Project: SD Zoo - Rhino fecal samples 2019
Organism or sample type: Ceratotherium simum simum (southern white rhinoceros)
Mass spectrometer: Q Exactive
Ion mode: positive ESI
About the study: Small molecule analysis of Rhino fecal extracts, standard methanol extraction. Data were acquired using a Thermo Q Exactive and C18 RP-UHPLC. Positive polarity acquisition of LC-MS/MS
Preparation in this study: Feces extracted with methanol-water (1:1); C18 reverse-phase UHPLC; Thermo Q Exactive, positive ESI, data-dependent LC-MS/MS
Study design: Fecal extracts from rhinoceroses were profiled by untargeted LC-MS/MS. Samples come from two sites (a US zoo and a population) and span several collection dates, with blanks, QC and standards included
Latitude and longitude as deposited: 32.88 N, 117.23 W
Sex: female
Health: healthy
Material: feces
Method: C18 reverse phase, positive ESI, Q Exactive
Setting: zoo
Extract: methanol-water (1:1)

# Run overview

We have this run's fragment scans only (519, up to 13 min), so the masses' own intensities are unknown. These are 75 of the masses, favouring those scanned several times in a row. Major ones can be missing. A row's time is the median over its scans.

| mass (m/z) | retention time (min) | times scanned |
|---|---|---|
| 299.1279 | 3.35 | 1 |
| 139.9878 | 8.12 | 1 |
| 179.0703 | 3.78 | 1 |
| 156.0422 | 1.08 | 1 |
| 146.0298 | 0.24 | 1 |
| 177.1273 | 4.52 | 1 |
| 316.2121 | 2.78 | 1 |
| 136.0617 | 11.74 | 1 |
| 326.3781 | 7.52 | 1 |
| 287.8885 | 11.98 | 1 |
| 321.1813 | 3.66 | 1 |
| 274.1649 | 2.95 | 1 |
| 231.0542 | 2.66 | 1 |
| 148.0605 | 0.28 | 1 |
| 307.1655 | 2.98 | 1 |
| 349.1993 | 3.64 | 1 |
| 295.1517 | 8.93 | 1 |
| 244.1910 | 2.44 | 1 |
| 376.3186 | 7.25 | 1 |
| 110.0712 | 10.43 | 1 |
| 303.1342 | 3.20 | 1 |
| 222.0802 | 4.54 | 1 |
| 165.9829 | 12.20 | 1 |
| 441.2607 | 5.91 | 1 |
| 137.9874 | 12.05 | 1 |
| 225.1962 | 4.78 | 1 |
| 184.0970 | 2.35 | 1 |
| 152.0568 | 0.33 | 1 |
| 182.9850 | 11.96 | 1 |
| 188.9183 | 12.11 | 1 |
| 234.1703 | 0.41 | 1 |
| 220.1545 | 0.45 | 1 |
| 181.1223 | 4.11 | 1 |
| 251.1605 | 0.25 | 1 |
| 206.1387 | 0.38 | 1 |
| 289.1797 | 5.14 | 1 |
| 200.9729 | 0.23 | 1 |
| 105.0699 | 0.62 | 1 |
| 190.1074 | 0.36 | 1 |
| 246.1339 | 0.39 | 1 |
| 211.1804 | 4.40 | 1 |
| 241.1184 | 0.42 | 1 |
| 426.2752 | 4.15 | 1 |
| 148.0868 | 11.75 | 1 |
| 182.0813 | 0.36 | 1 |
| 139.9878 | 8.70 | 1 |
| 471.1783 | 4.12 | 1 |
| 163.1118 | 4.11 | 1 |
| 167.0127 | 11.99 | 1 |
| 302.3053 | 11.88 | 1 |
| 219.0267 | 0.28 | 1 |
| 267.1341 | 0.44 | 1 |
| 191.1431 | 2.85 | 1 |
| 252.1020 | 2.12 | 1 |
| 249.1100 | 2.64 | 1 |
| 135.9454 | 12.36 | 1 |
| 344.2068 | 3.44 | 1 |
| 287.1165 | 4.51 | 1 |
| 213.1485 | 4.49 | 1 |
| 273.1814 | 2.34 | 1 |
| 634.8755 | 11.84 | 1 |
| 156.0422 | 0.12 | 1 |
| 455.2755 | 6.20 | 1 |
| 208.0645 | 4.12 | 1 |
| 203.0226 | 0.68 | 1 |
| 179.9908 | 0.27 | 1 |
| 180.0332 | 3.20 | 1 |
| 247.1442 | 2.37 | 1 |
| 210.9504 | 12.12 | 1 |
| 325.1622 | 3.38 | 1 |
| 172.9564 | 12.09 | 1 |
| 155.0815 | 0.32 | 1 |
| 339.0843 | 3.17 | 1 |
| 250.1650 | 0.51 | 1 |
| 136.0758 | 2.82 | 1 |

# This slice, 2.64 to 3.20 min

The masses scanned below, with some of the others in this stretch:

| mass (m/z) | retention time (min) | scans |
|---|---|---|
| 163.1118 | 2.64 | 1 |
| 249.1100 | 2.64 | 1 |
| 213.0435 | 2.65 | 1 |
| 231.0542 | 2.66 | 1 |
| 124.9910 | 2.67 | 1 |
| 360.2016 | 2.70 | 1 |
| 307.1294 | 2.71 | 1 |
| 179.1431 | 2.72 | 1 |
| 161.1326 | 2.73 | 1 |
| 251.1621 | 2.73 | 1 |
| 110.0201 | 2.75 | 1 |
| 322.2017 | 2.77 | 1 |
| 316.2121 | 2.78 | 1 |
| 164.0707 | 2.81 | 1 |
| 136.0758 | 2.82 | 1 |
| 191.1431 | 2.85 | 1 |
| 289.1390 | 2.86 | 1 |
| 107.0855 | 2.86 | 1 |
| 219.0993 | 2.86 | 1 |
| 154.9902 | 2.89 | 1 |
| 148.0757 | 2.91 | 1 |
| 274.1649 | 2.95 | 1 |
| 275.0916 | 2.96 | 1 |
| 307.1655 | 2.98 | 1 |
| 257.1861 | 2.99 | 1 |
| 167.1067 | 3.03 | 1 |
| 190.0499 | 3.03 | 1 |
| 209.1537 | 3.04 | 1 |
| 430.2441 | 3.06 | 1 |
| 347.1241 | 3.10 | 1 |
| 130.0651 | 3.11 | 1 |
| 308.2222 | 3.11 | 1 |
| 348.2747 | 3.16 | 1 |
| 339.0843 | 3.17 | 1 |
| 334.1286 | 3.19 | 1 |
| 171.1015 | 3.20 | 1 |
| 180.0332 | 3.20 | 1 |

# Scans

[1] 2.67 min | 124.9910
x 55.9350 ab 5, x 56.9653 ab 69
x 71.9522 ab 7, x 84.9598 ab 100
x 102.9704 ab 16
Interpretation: Reads as inorganic or metal-containing ion.

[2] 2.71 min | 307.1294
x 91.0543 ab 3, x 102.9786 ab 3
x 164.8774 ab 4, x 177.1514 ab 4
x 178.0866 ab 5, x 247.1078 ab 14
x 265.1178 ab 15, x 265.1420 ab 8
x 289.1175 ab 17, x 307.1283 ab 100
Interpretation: C15H19N2O5+; most likely C15H18N2O5 as [M+H]+. No structure assigned.
Peak formulas, by exact mass: 307.1283: precursor; 289.1175: C15H17N2O4+ loss of H2O; 265.1178: C13H17N2O4+ loss of C2H2O; 247.1078: C13H15N2O3+ loss of C2H4O2; 178.0866: C10H12NO2+; 177.1514: C12H19N+•; 91.0543: C7H7+

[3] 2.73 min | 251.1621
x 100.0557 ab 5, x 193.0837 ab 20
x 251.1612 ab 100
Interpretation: C13H24NaO3+; most likely C13H24O3 as [M+Na]+. No structure assigned. A better scan would help confirm this.
Ranked candidates for C13H24O3 [M+Na]+: menthyl lactate, CC1CCC(C(C)C)C(OC(=O)C(C)O)C1: 0.24; not listed: 0.76
Peak formulas, by exact mass: 251.1612: precursor; 193.0837: C9H14NaO3+ loss of C4H10

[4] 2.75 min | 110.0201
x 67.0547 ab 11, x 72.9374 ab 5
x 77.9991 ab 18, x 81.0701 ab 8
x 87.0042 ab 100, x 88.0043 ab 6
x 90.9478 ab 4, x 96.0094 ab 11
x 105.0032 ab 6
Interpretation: Reads as inorganic or metal-containing ion. A better scan would help confirm this.

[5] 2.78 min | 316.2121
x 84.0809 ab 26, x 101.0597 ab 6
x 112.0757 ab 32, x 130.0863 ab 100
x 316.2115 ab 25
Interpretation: C16H30NO5+; most likely C16H29NO5 as [M+H]+. No structure assigned.
Peak formulas, by exact mass: 316.2115: precursor; 130.0863: C6H12NO2+; 112.0757: C6H10NO+; 101.0597: C5H9O2+; 84.0809: C5H10N+

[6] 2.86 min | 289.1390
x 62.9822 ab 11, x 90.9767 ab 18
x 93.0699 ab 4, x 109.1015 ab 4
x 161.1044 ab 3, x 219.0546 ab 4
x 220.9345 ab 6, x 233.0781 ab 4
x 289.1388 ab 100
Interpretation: Small ions: 109.1015 C8H13+, 93.0699 C7H9+. Formula: undetermined. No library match.

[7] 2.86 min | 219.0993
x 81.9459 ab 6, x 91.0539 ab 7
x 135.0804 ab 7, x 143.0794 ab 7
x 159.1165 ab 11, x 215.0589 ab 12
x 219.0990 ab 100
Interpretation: Ion formula C11H16NaO3+; adduct and structure open. This ion alone may not settle the call.

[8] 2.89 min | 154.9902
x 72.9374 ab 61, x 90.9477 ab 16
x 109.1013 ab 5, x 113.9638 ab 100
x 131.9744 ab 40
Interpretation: Reads as inorganic or metal-containing ion.

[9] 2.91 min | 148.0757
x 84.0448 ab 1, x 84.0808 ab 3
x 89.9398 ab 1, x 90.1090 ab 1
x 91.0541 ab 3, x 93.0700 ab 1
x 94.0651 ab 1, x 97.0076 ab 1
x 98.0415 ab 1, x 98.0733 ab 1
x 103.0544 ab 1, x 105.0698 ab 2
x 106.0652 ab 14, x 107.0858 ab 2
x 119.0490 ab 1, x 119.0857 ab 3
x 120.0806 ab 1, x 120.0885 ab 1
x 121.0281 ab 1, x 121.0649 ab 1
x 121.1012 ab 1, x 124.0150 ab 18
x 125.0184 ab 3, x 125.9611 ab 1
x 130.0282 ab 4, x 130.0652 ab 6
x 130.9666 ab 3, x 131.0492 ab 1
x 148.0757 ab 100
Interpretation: Ion formula C9H10NO+; adduct and structure open.

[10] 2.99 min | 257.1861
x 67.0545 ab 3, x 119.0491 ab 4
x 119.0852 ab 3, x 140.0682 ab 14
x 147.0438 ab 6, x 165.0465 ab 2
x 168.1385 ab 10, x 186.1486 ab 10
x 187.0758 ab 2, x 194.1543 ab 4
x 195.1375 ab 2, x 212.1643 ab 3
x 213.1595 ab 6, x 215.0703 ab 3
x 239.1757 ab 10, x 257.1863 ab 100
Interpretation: Ion formula C13H25N2O3+; adduct and structure open.
Peak formulas, by exact mass: 257.1863: precursor; 239.1757: C13H23N2O2+ loss of H2O; 213.1595: C11H21N2O2+ loss of C2H4O; 212.1643: C12H22NO2+ loss of CH3NO; 195.1375: C12H19O2+ loss of CH6N2O; 194.1543: C12H20NO+ loss of CH5NO2; 186.1486: C10H20NO2+ loss of C3H5NO; 168.1385: C10H18NO+ loss of C3H7NO2; 119.0852: C9H11+; 119.0491: C8H7O+; 67.0545: C5H7+

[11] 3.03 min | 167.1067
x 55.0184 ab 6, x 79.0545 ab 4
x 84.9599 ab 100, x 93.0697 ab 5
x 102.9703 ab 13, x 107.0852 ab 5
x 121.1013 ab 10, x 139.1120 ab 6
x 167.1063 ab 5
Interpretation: Ion formula C10H15O2+; adduct and structure open. Much of the strong signal is not assigned to this ion.

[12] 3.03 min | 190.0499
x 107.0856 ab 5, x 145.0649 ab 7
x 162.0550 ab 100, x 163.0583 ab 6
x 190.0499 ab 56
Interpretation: [M+H]+ of C10H7NO3; best candidate, uncertain: Kynurenic acid, O=C(O)c1cc(=O)c2ccccc2[nH]1.
Ranked candidates for C10H7NO3 [M+H]+: Kynurenic acid, O=C(O)c1cc(=O)c2ccccc2[nH]1: 0.52; 8-hydroxy-2-quinolinecarboxylic acid, O=C(O)c1ccc2cccc(O)c2n1: 0.07; not listed: 0.41
Peak formulas, by exact mass: 190.0499: precursor; 162.0550: C9H8NO2+ loss of CO

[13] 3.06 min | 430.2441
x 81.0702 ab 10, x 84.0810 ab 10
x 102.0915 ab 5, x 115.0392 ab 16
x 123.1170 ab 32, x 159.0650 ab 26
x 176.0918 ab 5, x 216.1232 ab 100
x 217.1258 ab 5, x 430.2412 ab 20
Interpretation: [M+H]+ of C21H35NO8, probably COC(=O)CCC(=O)OCCN1C(C)(C)CC(OC(=O)CCC(=O)OC)CC1(C)C.
Ranked candidates for C21H35NO8 [M+H]+: COC(=O)CCC(=O)OCCN1C(C)(C)CC(OC(=O)CCC(=O)OC)CC1(C)C: 0.77; not listed: 0.23
Peak formulas, by exact mass: 430.2412: precursor; 216.1232: C10H18NO4+; 176.0918: C7H14NO4+; 159.0650: C7H11O4+ from *CCOC(=O)CCC(=O)OC; 123.1170: C9H15+; 115.0392: C5H7O3+ from *C(=O)CCC(=O)OC; 102.0915: C5H12NO+; 84.0810: C5H10N+ tetrahydropyridinium (piperidine type); 81.0702: C6H9+

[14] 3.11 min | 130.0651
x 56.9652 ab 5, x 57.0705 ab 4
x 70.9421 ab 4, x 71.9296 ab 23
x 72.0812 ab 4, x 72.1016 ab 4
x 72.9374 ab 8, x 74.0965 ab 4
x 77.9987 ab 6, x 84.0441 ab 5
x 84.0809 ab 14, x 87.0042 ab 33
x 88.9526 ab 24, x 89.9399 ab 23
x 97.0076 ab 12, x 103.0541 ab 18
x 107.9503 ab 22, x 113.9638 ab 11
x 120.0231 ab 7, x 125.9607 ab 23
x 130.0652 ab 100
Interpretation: Tentative composition C9H8N+. Much of the strong signal is not assigned to this ion.

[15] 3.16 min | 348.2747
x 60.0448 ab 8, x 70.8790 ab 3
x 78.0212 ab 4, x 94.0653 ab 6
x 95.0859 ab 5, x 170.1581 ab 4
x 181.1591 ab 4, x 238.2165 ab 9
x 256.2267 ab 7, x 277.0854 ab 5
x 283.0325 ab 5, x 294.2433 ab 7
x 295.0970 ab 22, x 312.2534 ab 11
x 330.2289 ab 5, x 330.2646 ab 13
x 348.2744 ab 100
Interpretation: C18H38NO5+; most likely C18H37NO5 as [M+H]+. No structure assigned.
Ranked candidates for C18H37NO5 [M+H]+: OCCCCCCCCCCCCC(O)C1NC(CO)C(O)C1O: 0.18; Broussonetine M, OCCCC(O)CCCCCCCCCC1NC(CO)C(O)C1O: 0.13; OCCCCC(O)CCCCCCCCC1NC(CO)C(O)C1O: 0.08; not listed: 0.61
Peak formulas, by exact mass: 348.2744: precursor; 330.2646: C18H36NO4+ loss of H2O; 312.2534: C18H34NO3+ loss of 2 H2O; 294.2433: C18H32NO2+ loss of 3 H2O; 256.2267: C15H30NO2+ loss of C3H8O3; 238.2165: C15H28NO+; 181.1591: C12H21O+; 95.0859: C7H11+; 94.0653: C6H8N+; 60.0448: C2H6NO+

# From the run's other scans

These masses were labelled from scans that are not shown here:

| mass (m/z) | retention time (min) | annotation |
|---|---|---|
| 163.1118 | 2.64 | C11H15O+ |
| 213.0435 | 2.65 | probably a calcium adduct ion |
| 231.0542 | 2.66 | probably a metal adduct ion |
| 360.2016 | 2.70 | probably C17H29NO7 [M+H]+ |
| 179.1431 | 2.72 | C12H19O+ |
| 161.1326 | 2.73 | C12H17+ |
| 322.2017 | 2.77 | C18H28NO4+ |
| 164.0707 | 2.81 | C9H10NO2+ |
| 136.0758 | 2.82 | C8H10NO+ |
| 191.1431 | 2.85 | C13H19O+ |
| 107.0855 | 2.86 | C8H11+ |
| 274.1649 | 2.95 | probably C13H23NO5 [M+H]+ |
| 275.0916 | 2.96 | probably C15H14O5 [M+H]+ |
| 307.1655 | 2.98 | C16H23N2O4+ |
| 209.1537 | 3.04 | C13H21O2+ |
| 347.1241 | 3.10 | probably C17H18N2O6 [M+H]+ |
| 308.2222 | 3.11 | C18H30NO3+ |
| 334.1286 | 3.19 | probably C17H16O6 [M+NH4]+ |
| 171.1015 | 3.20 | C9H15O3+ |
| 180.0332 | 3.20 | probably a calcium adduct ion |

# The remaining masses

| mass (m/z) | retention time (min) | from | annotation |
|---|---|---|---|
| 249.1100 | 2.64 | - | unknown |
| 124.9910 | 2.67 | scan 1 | probably an inorganic or metal-containing ion |
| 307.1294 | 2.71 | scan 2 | probably C15H18N2O5 [M+H]+ |
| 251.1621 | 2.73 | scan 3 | probably C13H24O3 [M+Na]+ |
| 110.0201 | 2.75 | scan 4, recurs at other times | probably an inorganic or metal-containing ion (perhaps background, or a peak's tail) |
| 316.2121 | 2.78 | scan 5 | probably C16H29NO5 [M+H]+ |
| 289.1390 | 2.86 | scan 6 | unknown |
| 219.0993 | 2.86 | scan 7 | probably C11H16NaO3+ |
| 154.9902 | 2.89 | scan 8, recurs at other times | probably an inorganic or metal-containing ion (perhaps background, or a peak's tail) |
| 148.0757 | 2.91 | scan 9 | probably C9H10NO+ |
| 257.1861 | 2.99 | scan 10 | C13H25N2O3+ |
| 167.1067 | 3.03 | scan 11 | probably C10H15O2+ (the spectrum may be mixed) |
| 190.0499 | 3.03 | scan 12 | tentatively Kynurenic acid, C10H7NO3 [M+H]+ |
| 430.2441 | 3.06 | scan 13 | likely COC(=O)CCC(=O)OCCN1C(C)(C)CC(OC(=O)CCC(=O)OC)CC1(C)C, C21H35NO8 [M+H]+, usually a lab contaminant |
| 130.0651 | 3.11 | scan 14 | tentatively C9H8N+ (the spectrum may be mixed) |
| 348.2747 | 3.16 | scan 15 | probably C18H37NO5 [M+H]+ |
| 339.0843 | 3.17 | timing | probably [M+Na]+ of the molecule that gives 334.1286 (C17H16O6) |

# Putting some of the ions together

- At 3.19 min, 2 masses probably come from one molecule, C17H16O6: 334.1286 [M+NH4]+ and 339.0843 [M+Na]+.